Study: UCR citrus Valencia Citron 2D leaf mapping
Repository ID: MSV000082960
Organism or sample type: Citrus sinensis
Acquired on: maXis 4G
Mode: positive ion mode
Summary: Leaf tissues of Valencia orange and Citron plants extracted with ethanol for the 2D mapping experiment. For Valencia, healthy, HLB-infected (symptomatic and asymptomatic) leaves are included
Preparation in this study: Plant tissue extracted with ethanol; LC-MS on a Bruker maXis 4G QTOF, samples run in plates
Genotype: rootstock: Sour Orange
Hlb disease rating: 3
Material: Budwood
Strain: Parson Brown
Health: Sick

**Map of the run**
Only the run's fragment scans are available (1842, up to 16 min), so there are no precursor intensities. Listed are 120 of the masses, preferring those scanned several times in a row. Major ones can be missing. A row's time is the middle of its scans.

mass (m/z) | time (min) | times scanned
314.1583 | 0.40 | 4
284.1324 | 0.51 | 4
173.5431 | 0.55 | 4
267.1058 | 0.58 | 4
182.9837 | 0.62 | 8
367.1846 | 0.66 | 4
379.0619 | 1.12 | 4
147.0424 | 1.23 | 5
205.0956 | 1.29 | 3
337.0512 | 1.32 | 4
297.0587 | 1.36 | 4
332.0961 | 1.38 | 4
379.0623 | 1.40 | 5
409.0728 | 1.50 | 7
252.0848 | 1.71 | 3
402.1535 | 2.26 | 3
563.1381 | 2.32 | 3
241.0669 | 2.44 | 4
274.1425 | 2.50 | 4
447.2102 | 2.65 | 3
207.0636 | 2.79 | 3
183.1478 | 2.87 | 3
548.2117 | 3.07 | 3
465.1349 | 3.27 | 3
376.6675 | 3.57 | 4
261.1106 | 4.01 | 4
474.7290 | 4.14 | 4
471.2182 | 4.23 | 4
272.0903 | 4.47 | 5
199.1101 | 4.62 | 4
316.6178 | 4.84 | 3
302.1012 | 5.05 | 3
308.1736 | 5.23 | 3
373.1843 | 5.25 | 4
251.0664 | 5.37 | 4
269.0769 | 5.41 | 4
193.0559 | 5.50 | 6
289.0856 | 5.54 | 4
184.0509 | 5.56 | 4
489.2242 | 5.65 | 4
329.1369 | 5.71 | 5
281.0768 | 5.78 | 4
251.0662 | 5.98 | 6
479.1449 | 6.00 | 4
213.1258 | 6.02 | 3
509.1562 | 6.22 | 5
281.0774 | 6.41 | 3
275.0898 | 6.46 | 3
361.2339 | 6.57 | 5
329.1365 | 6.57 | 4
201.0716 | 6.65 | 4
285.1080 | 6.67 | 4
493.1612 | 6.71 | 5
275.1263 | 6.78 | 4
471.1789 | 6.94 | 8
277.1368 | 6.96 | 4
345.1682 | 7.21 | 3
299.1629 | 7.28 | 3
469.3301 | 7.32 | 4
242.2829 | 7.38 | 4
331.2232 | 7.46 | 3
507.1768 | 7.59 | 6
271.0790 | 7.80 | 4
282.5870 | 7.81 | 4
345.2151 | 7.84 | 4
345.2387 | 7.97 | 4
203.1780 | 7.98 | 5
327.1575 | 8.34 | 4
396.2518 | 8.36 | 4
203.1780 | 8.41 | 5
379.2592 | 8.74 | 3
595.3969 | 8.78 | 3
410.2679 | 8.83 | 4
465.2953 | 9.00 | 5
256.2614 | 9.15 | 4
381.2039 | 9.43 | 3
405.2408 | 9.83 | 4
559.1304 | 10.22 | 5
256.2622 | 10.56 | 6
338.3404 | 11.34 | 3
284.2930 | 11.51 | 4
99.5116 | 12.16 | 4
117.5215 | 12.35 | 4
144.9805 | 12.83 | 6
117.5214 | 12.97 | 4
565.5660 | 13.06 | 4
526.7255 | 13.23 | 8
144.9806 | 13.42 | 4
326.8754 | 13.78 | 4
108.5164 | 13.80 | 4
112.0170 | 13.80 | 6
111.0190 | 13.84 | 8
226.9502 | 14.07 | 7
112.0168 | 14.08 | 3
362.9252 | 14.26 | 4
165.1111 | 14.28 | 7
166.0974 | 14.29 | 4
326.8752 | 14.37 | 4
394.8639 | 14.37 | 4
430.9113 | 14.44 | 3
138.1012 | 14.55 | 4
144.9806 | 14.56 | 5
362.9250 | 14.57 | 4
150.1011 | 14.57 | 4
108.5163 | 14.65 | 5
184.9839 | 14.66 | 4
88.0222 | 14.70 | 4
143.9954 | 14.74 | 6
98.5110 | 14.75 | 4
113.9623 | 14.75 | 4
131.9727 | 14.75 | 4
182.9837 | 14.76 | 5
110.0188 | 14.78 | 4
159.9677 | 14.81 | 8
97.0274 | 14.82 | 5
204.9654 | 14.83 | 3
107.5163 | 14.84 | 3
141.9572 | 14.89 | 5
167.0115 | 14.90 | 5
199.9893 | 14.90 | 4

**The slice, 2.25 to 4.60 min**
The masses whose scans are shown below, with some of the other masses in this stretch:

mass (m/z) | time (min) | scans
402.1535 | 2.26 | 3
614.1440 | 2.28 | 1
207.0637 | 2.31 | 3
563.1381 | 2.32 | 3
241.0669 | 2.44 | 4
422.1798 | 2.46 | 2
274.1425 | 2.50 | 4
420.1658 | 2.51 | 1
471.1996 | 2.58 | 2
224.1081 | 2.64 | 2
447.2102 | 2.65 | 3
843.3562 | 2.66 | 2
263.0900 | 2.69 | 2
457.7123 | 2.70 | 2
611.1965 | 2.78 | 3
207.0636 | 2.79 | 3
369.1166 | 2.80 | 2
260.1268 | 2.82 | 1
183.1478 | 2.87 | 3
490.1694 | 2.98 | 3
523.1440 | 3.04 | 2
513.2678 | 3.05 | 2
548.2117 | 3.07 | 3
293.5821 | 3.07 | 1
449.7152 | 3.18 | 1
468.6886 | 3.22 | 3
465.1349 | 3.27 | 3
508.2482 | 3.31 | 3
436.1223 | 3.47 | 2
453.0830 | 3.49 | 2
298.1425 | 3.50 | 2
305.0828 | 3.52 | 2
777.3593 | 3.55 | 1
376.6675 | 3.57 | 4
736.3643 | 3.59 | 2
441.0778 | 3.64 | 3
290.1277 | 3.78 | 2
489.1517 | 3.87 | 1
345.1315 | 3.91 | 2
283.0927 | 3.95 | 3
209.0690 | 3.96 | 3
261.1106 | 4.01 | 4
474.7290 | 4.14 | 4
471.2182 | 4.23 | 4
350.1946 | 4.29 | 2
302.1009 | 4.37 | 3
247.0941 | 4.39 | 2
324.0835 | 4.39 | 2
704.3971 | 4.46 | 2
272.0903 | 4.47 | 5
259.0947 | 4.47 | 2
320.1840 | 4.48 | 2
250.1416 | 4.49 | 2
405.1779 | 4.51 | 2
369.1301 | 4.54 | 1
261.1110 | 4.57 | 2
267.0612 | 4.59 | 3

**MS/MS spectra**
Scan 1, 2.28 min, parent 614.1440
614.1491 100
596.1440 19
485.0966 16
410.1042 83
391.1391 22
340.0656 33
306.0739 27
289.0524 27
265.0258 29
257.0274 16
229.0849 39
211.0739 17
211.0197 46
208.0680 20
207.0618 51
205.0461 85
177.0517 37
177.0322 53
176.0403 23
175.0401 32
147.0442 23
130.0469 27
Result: Neutral losses: C5H7NO3 to 485.0966. Tentative formulas, best first: C22H29N3NaO16+, score 0.09.

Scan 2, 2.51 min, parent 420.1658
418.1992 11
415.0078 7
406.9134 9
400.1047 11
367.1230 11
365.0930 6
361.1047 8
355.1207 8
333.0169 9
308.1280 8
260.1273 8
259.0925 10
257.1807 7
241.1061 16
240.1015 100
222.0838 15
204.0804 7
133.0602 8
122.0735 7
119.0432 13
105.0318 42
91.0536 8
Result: Neutral losses: C6H12O6 to 240.1015. Low-mass fragments fit 91.0536 C7H7+.

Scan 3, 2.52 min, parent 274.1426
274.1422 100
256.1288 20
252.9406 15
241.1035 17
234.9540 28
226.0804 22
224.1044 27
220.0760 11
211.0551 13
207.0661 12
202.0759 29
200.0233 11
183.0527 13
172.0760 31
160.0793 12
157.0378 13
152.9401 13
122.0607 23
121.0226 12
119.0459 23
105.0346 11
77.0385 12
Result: Tentative composition C16H20NO3+.

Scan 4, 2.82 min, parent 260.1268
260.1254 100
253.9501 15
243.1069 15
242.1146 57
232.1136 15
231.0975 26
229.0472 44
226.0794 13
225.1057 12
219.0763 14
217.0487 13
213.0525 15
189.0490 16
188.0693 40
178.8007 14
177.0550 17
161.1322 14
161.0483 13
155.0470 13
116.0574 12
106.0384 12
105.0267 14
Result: Tentative composition C15H18NO3+. A better scan would help confirm this.

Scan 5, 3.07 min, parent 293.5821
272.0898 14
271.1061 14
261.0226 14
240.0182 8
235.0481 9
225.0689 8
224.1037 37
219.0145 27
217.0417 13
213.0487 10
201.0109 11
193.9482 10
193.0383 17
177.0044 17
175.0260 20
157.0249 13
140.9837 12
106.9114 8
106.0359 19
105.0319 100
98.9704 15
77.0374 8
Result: Unassigned.

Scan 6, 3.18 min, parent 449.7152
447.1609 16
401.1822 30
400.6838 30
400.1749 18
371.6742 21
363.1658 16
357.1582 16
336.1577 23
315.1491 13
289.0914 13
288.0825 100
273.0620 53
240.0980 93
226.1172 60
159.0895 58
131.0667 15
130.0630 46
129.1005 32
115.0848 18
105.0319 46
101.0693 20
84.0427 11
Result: Low-mass fragments fit 115.0848 C5H11N2O+, 101.0693 C4H9N2O+.

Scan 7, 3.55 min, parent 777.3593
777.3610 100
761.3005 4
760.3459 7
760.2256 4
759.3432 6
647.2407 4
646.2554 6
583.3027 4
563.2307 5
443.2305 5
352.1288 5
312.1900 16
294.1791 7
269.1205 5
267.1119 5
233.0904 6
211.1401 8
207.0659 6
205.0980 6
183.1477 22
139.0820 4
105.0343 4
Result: Neutral losses: H2O to 759.3432.

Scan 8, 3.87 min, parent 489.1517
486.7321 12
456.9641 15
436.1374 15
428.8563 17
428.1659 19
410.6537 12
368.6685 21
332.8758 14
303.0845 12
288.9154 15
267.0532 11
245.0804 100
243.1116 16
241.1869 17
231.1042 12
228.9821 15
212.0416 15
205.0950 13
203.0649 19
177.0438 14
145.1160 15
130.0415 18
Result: The ion is C28H25O8+. A better scan would help confirm this. Some main peaks are unassigned, so the spectrum may be mixed.

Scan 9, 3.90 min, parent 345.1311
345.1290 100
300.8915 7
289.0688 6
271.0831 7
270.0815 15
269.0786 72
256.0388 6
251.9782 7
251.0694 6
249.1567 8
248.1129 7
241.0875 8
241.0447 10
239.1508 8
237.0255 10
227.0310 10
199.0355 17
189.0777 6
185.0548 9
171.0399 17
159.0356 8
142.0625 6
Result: Tentative composition C17H22NaO6+.

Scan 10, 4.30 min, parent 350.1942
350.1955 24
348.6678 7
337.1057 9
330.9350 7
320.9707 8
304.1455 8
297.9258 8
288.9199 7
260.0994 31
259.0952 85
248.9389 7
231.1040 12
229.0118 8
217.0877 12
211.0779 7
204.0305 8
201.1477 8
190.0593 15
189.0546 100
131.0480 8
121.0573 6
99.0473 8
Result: Tentative composition C19H28NO5+. A better scan would help confirm this.

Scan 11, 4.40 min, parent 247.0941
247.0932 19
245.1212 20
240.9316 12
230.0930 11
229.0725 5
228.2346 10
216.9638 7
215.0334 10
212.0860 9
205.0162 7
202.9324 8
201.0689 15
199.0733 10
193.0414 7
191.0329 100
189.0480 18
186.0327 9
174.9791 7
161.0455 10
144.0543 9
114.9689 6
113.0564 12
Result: C14H15O4+; most likely C14H14O4 as [M+H]+. No structure assigned. A better scan would help confirm this. Estimated probability 0.86.
Annotated peaks:
191.0329 C10H7O4+ (C4H8 lost)
199.0733 C13H11O2+ (CH4O2 lost)
247.0932 C14H15O4+ precursor

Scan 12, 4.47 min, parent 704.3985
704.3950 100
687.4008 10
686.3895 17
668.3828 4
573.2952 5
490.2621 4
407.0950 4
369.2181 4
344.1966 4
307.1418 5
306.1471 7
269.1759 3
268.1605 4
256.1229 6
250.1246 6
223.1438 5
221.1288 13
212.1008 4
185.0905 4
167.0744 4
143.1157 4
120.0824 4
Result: C34H54N7O9+; most likely C34H53N7O9 as [M+H]+. No structure assigned. A better scan would help confirm this. Estimated probability 0.82.
Annotated peaks:
143.1157 C7H15N2O+
185.0905 C8H13N2O3+
212.1008 C9H14N3O3+
221.1288 C17H17+
223.1438 C12H19N2O2+
256.1229 C6H18N5O6+
268.1605 C8H22N5O5+
307.1418 C19H19N2O2+
407.0950 C15H15N6O8+
573.2952 C28H41N6O7+
704.3950 C34H54N7O9+ precursor

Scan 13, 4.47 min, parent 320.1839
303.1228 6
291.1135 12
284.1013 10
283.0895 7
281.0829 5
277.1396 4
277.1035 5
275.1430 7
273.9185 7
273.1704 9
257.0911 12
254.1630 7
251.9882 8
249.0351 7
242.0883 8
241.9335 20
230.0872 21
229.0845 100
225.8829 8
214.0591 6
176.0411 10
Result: Tentative composition C18H26NO4+. A better scan would help confirm this. Some main peaks are unassigned, so the spectrum may be mixed.

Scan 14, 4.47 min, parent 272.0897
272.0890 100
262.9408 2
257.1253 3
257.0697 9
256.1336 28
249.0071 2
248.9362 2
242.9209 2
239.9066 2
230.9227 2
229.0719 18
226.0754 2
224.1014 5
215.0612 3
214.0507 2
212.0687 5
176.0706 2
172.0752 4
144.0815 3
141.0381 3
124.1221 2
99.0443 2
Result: The ion is C15H14NO4+. A better scan would help confirm this.

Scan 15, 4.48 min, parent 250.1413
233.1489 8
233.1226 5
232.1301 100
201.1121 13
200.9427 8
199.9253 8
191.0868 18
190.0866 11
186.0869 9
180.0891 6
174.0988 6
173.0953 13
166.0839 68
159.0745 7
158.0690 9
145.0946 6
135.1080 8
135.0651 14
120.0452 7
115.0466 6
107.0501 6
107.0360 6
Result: Tentative composition C14H20NO3+. A better scan would help confirm this. Estimated probability 0.85.
Annotated peaks:
166.0839 C9H12NO2+ (C5H8O lost)
173.0953 C12H13O+ (C2H7NO2 lost)
232.1301 C14H18NO2+ (H2O lost)

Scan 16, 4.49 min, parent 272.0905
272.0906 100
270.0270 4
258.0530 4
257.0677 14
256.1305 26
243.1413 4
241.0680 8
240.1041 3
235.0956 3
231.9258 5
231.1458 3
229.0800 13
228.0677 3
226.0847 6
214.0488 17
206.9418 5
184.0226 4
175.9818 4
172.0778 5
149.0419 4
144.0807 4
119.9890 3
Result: The ion is C15H14NO4+. A better scan would help confirm this.

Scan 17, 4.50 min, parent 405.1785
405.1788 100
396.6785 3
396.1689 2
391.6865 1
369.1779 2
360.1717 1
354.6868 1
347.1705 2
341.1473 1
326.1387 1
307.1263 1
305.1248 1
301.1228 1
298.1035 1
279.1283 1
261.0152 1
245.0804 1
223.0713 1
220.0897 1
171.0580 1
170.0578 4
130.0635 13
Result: C24H25N2O4+; most likely C24H24N2O4 as [M+H]+. No structure assigned. A better scan would help confirm this. Estimated probability 0.75.
Annotated peaks:
130.0635 C9H8N+
170.0578 C11H8NO+
223.0713 C10H11N2O4+
245.0804 C14H13O4+
298.1035 C17H16NO4+
305.1248 C19H17N2O2+
341.1473 C19H21N2O4+ (C5H4 lost)
347.1705 C22H23N2O2+ (C2H2O2 lost)
405.1788 C24H25N2O4+ precursor

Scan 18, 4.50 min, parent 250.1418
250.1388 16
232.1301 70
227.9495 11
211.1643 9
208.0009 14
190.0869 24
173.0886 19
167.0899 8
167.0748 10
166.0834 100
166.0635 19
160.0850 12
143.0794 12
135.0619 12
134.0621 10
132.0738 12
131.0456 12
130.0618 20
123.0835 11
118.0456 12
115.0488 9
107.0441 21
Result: Tentative composition C14H20NO3+. A better scan would help confirm this. Estimated probability 0.85.
Annotated peaks:
166.0635 C12H8N+
166.0834 C9H12NO2+ (C5H8O lost)
232.1301 C14H18NO2+ (H2O lost)
250.1388 C14H20NO3+ precursor

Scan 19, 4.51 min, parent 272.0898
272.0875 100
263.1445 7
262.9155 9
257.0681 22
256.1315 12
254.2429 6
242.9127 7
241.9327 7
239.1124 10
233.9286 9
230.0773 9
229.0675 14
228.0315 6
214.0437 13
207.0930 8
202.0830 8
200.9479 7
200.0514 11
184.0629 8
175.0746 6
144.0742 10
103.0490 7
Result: The ion is C15H14NO4+. A better scan would help confirm this.

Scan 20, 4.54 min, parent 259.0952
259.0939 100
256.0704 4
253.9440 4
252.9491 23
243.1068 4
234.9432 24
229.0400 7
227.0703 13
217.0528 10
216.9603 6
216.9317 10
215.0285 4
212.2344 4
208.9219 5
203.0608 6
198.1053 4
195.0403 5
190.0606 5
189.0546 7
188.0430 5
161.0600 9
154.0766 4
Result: The ion is C15H15O4+. A better scan would help confirm this.

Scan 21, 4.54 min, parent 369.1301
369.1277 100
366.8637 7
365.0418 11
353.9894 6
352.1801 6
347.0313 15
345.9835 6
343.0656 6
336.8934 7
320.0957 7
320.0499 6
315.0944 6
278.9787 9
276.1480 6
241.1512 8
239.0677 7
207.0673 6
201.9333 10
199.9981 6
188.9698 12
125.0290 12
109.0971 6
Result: Tentative composition C19H22NaO6+. This ion alone may not settle the call.

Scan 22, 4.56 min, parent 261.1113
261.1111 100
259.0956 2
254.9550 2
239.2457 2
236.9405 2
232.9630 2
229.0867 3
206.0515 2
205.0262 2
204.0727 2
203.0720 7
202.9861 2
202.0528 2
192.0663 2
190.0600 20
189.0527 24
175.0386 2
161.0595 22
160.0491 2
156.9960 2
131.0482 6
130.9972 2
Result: C15H17O4+; most likely C15H16O4 as [M+H]+. No structure assigned. Estimated probability 0.83. Class: Coumarins and derivatives.
Structure candidates for C15H16O4 [M+H]+, most likely first:
Auraptenol, C=C(C)C(O)Cc1c(OC)ccc2ccc(=O)oc12 (0.10)
Micromarin F, COc1ccc2ccc(=O)oc2c1CC=C(C)CO (0.03)
Citrusal, COc1ccc2ccc(=O)oc2c1CC(C)(C)C=O (0.03)
not listed (0.84)
Annotated peaks:
131.0482 C9H7O+
161.0595 C10H9O2+
175.0386 C10H7O3+ (C5H10O lost)
189.0527 C11H9O3+ (C4H8O lost)
261.1111 C15H17O4+ precursor

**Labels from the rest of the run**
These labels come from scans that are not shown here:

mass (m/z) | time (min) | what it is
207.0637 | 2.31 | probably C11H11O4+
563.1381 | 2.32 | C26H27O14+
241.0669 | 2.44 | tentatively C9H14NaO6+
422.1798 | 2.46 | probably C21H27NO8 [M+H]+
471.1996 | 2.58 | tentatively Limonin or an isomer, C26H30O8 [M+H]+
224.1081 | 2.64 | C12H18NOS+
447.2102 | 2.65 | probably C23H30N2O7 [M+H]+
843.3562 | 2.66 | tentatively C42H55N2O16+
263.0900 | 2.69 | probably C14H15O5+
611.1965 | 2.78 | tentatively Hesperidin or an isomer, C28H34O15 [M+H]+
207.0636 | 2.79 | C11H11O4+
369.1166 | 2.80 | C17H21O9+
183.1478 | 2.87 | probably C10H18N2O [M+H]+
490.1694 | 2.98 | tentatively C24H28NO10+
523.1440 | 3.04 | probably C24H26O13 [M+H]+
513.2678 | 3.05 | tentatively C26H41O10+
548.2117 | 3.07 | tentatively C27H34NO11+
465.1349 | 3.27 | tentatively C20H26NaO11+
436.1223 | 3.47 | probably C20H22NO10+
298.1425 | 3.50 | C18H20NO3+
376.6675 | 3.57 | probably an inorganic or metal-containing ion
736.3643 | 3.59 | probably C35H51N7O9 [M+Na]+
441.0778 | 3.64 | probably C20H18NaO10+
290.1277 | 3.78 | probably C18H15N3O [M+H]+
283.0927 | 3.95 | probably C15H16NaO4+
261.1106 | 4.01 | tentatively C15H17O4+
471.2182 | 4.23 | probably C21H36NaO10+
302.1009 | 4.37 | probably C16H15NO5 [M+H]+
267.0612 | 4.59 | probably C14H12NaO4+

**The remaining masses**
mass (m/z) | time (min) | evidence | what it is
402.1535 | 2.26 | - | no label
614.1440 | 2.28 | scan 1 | no label
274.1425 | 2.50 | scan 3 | tentatively C16H20NO3+
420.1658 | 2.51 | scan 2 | no label
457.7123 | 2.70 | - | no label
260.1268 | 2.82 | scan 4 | tentatively C15H18NO3+
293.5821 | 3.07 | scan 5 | no label
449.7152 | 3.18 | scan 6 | no label
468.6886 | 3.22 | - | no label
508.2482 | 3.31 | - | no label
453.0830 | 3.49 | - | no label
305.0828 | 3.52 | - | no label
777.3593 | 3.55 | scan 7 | no label
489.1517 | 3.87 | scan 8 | probably C28H25O8+ (the spectrum may be mixed)
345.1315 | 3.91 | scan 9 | tentatively C17H22NaO6+
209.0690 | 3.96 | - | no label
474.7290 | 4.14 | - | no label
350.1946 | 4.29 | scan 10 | tentatively C19H28NO5+
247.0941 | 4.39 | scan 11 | probably C14H14O4 [M+H]+
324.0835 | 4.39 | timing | probably [M+Na]+ of the molecule that gives 302.1009 (C16H15NO5)
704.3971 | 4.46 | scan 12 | probably C34H53N7O9 [M+H]+
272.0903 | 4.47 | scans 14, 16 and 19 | probably C15H14NO4+
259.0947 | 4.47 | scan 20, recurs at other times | probably C15H15O4+ (perhaps background, or a peak's tail)
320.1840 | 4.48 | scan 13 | tentatively C18H26NO4+ (the spectrum may be mixed)
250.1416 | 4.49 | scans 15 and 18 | tentatively C14H20NO3+
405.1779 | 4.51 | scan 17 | probably C24H24N2O4 [M+H]+
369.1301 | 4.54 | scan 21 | tentatively C19H22NaO6+
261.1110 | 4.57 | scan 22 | probably C15H16O4 [M+H]+

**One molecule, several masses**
- At 4.37 min, 2 masses probably come from one molecule, C16H15NO5: 302.1009 [M+H]+ and 324.0835 [M+Na]+.